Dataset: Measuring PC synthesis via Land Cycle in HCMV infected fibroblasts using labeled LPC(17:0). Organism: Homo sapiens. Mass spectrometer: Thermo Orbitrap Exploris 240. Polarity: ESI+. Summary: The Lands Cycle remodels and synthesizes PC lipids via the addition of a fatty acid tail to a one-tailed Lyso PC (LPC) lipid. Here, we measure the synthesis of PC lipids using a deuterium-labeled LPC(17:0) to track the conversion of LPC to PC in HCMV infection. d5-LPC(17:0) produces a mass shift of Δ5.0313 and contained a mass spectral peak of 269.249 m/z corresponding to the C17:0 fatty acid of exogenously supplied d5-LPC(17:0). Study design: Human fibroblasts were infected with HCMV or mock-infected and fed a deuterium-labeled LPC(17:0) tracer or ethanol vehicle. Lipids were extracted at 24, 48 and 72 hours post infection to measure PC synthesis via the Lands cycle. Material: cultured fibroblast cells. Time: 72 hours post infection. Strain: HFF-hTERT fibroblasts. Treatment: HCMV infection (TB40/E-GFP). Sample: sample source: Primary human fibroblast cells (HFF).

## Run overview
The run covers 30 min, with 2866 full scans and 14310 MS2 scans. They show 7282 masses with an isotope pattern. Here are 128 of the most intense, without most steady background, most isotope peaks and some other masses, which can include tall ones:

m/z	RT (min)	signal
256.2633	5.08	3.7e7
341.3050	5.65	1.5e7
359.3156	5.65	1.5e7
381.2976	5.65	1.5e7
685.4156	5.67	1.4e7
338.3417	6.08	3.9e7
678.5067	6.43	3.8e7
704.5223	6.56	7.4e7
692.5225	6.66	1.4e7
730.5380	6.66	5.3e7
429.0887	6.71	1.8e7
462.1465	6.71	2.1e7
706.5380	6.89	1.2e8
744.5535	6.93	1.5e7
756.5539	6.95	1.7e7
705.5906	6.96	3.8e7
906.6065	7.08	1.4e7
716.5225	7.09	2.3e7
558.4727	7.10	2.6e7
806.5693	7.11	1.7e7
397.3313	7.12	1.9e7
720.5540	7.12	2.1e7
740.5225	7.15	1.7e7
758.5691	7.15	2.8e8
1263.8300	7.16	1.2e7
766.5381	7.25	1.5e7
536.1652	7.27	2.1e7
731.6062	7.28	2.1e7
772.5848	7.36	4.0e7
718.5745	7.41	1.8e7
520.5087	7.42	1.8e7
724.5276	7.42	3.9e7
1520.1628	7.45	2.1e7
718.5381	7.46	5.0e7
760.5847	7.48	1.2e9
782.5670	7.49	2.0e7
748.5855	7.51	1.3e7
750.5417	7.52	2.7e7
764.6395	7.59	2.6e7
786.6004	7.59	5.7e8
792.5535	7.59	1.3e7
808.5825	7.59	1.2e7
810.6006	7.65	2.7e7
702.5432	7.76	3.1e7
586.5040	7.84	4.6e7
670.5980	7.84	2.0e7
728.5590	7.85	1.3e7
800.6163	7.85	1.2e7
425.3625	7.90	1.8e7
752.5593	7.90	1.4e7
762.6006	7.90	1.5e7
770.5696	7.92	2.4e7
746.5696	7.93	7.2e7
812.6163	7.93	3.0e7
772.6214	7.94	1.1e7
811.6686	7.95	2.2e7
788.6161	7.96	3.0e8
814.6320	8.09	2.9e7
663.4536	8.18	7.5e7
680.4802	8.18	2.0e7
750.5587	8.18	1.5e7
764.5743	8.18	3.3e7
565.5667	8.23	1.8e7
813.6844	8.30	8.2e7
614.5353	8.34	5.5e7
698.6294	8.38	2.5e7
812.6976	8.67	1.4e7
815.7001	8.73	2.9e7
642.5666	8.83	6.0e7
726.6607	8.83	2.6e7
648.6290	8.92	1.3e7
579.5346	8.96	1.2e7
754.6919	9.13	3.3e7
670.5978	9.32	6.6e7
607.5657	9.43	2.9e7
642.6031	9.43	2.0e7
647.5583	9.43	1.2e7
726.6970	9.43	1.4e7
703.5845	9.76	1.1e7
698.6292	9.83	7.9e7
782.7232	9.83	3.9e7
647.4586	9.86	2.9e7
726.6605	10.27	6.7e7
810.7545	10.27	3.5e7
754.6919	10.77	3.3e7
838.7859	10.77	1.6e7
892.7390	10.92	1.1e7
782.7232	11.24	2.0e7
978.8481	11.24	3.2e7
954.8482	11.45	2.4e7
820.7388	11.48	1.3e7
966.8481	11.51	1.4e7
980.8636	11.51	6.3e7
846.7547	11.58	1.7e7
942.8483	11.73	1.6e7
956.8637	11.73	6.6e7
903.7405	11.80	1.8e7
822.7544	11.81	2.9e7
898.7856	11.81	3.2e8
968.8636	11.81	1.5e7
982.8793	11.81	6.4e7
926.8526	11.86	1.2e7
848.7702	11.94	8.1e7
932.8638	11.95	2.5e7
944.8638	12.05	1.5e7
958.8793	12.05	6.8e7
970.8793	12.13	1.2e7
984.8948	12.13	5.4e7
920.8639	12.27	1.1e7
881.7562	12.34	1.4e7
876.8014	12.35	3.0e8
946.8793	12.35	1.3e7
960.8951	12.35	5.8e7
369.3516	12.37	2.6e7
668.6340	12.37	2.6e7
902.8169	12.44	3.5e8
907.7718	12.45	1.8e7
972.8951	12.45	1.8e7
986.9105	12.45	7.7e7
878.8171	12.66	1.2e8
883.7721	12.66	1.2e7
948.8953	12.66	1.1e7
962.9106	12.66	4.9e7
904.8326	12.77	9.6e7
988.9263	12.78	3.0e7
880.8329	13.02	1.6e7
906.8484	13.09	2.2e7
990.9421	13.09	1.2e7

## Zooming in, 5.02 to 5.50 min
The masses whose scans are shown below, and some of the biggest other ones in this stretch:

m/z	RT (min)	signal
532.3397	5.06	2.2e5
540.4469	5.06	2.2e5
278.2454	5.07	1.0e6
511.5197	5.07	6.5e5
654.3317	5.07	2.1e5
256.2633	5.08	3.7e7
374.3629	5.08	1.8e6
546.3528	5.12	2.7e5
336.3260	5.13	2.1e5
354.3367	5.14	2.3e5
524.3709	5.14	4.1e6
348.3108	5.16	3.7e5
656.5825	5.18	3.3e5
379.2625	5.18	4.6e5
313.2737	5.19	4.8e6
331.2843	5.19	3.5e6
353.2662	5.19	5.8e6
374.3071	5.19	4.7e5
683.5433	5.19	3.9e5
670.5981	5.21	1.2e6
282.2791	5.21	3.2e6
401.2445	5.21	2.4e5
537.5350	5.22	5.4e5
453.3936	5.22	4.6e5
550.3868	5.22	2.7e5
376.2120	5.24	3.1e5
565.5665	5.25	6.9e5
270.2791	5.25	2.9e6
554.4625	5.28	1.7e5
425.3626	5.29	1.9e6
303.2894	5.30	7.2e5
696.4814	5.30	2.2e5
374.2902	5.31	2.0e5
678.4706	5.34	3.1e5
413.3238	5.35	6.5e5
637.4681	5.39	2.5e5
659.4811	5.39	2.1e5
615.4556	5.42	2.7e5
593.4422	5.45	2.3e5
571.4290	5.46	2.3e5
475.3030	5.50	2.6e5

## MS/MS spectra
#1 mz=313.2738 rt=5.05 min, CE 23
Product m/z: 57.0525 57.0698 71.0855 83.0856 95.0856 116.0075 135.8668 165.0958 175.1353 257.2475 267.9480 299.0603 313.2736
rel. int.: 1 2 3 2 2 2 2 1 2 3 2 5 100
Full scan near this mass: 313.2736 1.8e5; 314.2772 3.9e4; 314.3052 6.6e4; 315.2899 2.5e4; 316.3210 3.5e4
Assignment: Ion formula C19H37O3+; adduct and structure open. This scan alone may not settle the call.

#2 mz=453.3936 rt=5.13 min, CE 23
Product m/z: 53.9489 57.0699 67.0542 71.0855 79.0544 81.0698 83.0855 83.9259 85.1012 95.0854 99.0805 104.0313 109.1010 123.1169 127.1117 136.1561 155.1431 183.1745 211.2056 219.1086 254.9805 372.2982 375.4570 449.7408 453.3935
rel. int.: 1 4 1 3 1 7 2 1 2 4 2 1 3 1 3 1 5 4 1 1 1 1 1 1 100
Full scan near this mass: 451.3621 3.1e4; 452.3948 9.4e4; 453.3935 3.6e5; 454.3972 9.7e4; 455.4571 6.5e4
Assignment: Best ion formula, uncertain: C28H53O4+.
Peaks: 453.3935 = C28H53O4+ (precursor); 211.2056 = C14H27O+; 183.1745 = C12H23O+; 155.1431 = C10H19O+; 127.1117 = C8H15O+; 123.1169 = C9H15+; 109.1010 = C8H13+; 99.0805 = C6H11O+; 95.0854 = C7H11+; 85.1012 = C6H13+; 83.0855 = C6H11+; 81.0698 = C6H9+; 79.0544 = C6H7+; 71.0855 = C5H11+; 67.0542 = C5H7+; 57.0699 = C4H9+

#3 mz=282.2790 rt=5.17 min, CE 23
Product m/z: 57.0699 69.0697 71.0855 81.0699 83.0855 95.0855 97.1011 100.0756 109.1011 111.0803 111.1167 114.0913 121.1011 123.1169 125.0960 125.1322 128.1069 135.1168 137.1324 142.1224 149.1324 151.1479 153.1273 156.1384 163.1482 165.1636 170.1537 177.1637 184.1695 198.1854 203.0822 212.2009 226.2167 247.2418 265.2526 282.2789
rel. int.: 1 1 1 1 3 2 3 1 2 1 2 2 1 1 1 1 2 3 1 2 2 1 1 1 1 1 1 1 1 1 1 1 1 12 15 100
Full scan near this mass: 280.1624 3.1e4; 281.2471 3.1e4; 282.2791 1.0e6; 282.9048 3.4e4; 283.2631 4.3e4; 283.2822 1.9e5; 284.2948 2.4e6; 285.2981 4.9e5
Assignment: Ion formula C18H36NO+; adduct and structure open. Class: Fatty Acyls. Possibly formed in the source.
Peaks: 282.2789 = C18H36NO+ (precursor); 265.2526 = C18H33O+ (NH3 lost); 247.2418 = C18H31+ (H2O + NH3 lost); 226.2167 = C14H28NO+ (C4H8 lost); 212.2009 = C13H26NO+ (C5H10 lost); 198.1854 = C12H24NO+ (C6H12 lost); 184.1695 = C11H22NO+ (C7H14 lost); 170.1537 = C10H20NO+; 165.1636 = C12H21+; 156.1384 = C9H18NO+; 153.1273 = C10H17O+; 151.1479 = C11H19+; 149.1324 = C11H17+; 142.1224 = C8H16NO+; 137.1324 = C10H17+; 135.1168 = C10H15+; 128.1069 = C7H14NO+; 125.1322 = C9H17+; 125.0960 = C8H13O+; 123.1169 = C9H15+; 121.1011 = C9H13+; 114.0913 = C6H12NO+; 111.1167 = C8H15+; 111.0803 = C7H11O+; 109.1011 = C8H13+; 100.0756 = C5H10NO+; 97.1011 = C7H13+; 95.0855 = C7H11+; 83.0855 = C6H11+; 81.0699 = C6H9+; 71.0855 = C5H11+; 69.0697 = C5H9+; 57.0699 = C4H9+

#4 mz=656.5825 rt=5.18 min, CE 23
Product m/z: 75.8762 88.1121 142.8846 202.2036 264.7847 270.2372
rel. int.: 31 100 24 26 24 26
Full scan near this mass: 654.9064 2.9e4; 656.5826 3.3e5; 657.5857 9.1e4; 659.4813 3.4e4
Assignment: Best ion formula, uncertain: C39H78NO6+. This scan alone may not settle the call. Much of the strong signal is not assigned to this ion.

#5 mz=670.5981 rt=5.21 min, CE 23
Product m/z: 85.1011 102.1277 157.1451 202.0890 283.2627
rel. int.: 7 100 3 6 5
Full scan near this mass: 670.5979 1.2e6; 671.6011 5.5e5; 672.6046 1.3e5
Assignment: Candidate ion formulas, none certain: C40H80NO6+, score 0.88. If C40H80NO6+: fragment formulas: 283.2627 C18H35O2+, 85.1011 C6H13+.

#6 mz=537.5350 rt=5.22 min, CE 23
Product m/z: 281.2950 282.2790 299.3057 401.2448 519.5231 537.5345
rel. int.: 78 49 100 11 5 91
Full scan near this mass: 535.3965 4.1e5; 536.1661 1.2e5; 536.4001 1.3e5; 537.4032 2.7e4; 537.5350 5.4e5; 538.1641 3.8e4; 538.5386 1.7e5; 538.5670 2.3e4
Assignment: Tentatively N-[2-(hexadecanoylamino)ethyl]hexadecanamide, CCCCCCCCCCCCCCCC(=O)NCCNC(=O)CCCCCCCCCCCCCCC or a related isomer (C34H68N2O2, [M+H]+). Class: Fatty Acyls.
Peaks: 537.5345 = C34H69N2O2+ (precursor); 519.5231 = C34H67N2O+ (H2O lost); 299.3057 = C18H39N2O+; 282.2790 = C18H36NO+; 281.2950 = C18H37N2+
Candidates for C34H68N2O2 [M+H]+, with the chance of each: N-[2-(hexadecanoylamino)ethyl]hexadecanamide, CCCCCCCCCCCCCCCC(=O)NCCNC(=O)CCCCCCCCCCCCCCC, p=0.41; 2-hexyl-N-[2-(2-hexyldecanoylamino)ethyl]decanamide, CCCCCCCCC(CCCCCC)C(=O)NCCNC(=O)C(CCCCCC)CCCCCCCC, p=0.04; other, p=0.55

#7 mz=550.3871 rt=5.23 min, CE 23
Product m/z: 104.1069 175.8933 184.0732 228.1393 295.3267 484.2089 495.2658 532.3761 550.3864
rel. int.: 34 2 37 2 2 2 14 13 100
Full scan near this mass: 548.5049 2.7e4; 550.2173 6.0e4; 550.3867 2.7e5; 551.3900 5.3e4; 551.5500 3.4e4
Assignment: Fragments are those of a lysophosphatidylcholine. Mass fits LPC 20:1, C28H56NO7P, as [M+H]+. The chain is known only by its carbons and double bonds.
Peaks: 550.3864 = C28H57NO7P+ (precursor); 532.3761 = C28H55NO6P+ (H2O lost); 184.0732 = C5H15NO4P+; 104.1069 = C5H14NO+

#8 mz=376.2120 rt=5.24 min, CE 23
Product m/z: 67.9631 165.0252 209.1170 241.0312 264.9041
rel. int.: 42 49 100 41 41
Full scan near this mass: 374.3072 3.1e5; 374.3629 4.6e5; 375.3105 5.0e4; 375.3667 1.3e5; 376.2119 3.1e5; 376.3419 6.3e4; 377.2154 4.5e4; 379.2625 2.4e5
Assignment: Best ion formula, uncertain: C21H30NO5+. This scan alone may not settle the call.

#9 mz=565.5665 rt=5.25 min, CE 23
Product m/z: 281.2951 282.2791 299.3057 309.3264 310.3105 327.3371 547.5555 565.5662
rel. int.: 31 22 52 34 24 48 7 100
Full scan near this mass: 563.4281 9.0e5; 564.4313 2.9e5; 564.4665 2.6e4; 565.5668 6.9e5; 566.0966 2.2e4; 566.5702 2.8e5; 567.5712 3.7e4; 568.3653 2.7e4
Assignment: Likely N-[2-(hexadecanoylamino)ethyl]octadecanamide, CCCCCCCCCCCCCCCCCC(=O)NCCNC(=O)CCCCCCCCCCCCCCC or a close isomer (C36H72N2O2, [M+H]+).
Peaks: 565.5662 = C36H73N2O2+ (precursor); 547.5555 = C36H71N2O+ (H2O lost); 327.3371 = C20H43N2O+; 310.3105 = C20H40NO+; 309.3264 = C20H41N2+; 299.3057 = C18H39N2O+; 282.2791 = C18H36NO+; 281.2951 = C18H37N2+

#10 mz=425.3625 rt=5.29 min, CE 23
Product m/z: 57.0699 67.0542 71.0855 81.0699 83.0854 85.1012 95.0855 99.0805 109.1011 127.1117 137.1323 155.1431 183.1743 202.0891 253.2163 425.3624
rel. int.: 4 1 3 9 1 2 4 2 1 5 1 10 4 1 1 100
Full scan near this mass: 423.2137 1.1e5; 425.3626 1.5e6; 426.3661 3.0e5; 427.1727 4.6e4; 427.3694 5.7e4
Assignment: Ion formula C26H49O4+; adduct and structure open. Possibly formed in the source.
Peaks: 425.3624 = C26H49O4+ (precursor); 253.2163 = C16H29O2+; 183.1743 = C12H23O+; 155.1431 = C10H19O+; 137.1323 = C10H17+; 127.1117 = C8H15O+; 109.1011 = C8H13+; 99.0805 = C6H11O+; 95.0855 = C7H11+; 85.1012 = C6H13+; 83.0854 = C6H11+; 81.0699 = C6H9+; 71.0855 = C5H11+; 67.0542 = C5H7+; 57.0699 = C4H9+

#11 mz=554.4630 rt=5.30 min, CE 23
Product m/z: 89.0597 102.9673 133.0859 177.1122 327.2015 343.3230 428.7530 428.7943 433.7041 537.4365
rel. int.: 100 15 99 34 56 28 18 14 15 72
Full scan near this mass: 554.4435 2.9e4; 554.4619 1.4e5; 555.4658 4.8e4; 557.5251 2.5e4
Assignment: Tentatively CCCCCCCCCCCCCCCOCCOCCOCCOCCOCCOCCOCCO or a related isomer (C29H60O8, [M+NH4]+).
Peaks: 537.4365 = C29H61O8+ (NH3 lost); 327.2015 = C14H31O8+

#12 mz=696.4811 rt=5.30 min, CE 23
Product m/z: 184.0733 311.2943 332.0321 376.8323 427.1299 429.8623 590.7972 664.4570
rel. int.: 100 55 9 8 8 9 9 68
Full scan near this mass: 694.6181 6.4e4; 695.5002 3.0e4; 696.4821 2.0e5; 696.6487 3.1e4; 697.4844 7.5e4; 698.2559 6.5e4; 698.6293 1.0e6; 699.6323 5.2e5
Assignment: Best ion formula, uncertain: C35H71NO10P+. This ion alone may not settle the call.
Peaks: 311.2943 = C20H39O2+; 184.0733 = C5H15NO4P+

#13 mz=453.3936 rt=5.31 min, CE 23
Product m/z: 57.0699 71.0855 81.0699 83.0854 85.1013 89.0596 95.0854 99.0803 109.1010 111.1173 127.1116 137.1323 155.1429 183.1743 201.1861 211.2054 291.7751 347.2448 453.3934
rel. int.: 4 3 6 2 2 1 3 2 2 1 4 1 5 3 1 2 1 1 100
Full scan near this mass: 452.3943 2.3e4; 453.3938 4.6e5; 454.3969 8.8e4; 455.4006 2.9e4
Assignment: Ion formula C28H53O4+; adduct and structure open.
Peaks: 453.3934 = C28H53O4+ (precursor); 211.2054 = C14H27O+; 183.1743 = C12H23O+; 155.1429 = C10H19O+; 137.1323 = C10H17+; 127.1116 = C8H15O+; 111.1173 = C8H15+; 109.1010 = C8H13+; 99.0803 = C6H11O+; 95.0854 = C7H11+; 85.1013 = C6H13+; 83.0854 = C6H11+; 81.0699 = C6H9+; 71.0855 = C5H11+; 57.0699 = C4H9+

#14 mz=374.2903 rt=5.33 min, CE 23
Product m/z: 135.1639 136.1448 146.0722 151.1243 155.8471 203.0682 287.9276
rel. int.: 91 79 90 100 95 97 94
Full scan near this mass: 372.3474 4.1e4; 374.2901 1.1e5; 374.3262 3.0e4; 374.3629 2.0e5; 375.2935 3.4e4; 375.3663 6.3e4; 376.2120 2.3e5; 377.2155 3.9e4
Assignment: Best ion formula, uncertain: C20H40NO5+. This scan alone may not settle the call. The spectrum may be mixed.

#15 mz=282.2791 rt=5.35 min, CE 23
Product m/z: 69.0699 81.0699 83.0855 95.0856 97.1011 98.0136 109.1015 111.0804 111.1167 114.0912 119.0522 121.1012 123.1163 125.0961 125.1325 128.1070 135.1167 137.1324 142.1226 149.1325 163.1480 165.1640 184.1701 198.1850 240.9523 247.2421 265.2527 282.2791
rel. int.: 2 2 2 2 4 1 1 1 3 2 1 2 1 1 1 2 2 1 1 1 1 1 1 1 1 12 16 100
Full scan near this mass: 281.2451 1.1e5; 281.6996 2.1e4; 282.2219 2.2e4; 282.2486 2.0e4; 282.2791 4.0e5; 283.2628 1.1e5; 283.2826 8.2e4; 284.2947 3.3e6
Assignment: Ion formula C18H36NO+; adduct and structure open. Class: Fatty Acyls.
Peaks: 282.2791 = C18H36NO+ (precursor); 265.2527 = C18H33O+ (NH3 lost); 247.2421 = C18H31+ (H2O + NH3 lost); 198.1850 = C12H24NO+ (C6H12 lost); 184.1701 = C11H22NO+ (C7H14 lost); 165.1640 = C12H21+; 149.1325 = C11H17+; 142.1226 = C8H16NO+; 137.1324 = C10H17+; 135.1167 = C10H15+; 128.1070 = C7H14NO+; 125.1325 = C9H17+; 125.0961 = C8H13O+; 123.1163 = C9H15+; 121.1012 = C9H13+; 114.0912 = C6H12NO+; 111.1167 = C8H15+; 111.0804 = C7H11O+; 109.1015 = C8H13+; 97.1011 = C7H13+; 95.0856 = C7H11+; 83.0855 = C6H11+; 81.0699 = C6H9+; 69.0699 = C5H9+

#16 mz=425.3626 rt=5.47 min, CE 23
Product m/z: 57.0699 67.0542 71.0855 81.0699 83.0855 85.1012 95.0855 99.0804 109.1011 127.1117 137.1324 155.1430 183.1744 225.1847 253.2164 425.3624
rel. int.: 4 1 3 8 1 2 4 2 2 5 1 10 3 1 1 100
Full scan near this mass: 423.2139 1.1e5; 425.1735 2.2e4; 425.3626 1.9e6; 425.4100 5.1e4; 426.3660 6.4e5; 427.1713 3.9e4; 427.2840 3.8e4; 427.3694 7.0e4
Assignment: Ion formula C26H49O4+; adduct and structure open. Possibly formed in the source.
Peaks: 425.3624 = C26H49O4+ (precursor); 253.2164 = C16H29O2+; 225.1847 = C14H25O2+; 183.1744 = C12H23O+; 155.1430 = C10H19O+; 137.1324 = C10H17+; 127.1117 = C8H15O+; 109.1011 = C8H13+; 99.0804 = C6H11O+; 95.0855 = C7H11+; 85.1012 = C6H13+; 83.0855 = C6H11+; 81.0699 = C6H9+; 71.0855 = C5H11+; 67.0542 = C5H7+; 57.0699 = C4H9+

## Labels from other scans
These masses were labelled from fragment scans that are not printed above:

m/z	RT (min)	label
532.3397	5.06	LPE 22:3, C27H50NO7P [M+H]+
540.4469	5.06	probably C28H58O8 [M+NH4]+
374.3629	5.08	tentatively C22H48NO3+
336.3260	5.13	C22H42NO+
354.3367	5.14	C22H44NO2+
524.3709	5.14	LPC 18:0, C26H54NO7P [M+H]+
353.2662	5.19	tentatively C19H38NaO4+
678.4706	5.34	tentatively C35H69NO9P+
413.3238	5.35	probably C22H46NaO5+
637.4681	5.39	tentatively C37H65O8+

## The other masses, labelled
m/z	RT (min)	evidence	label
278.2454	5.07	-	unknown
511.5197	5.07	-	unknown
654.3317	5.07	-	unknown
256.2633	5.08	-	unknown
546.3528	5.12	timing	probably [M+Na]+ of the molecule that gives 524.3709 (LPC 18:0)
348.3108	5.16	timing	probably [M+NH4]+ of the molecule that gives 353.2662 (tentatively C19H38O4)
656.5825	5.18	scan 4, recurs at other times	tentatively C39H78NO6+ (the spectrum may be mixed) (perhaps background, or a peak's tail)
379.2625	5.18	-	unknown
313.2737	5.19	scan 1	probably C19H37O3+
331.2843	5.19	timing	probably [M+H]+ of the molecule that gives 353.2662 (tentatively C19H38O4)
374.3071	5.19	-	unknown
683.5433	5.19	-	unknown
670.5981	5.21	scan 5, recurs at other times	unknown (perhaps background, or a peak's tail)
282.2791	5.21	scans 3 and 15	C18H36NO+
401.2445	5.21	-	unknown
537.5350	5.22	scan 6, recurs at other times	tentatively N-[2-(hexadecanoylamino)ethyl]hexadecanamide or an isomer, C34H68N2O2 [M+H]+, usually a lab contaminant (perhaps background, or a peak's tail)
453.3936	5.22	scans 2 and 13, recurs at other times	tentatively C28H53O4+ (perhaps background, or a peak's tail)
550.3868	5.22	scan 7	LPC 20:1, C28H56NO7P [M+H]+
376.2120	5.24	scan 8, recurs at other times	tentatively C21H30NO5+ (perhaps background, or a peak's tail)
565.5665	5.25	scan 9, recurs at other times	likely N-[2-(hexadecanoylamino)ethyl]octadecanamide or an isomer, C36H72N2O2 [M+H]+, usually a lab contaminant (perhaps background, or a peak's tail)
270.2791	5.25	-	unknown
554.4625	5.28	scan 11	tentatively CCCCCCCCCCCCCCCOCCOCCOCCOCCOCCOCCOCCO or an isomer, C29H60O8 [M+NH4]+, usually a lab contaminant
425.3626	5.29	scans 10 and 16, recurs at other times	C26H49O4+ (perhaps background, or a peak's tail)
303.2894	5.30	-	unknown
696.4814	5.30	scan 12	tentatively C35H71NO10P+
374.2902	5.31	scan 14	tentatively C20H40NO5+ (the spectrum may be mixed)
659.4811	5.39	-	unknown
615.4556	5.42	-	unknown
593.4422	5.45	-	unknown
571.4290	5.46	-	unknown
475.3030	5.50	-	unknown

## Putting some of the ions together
- At 5.14 min, 2 masses probably come from one molecule, LPC 18:0 (C26H54NO7P): 524.3709 [M+H]+ and 546.3528 [M+Na]+.
- At 5.19 min, 3 masses probably come from one molecule, C19H38O4: 353.2662 [M+Na]+, 331.2843 [M+H]+ and 348.3108 [M+NH4]+.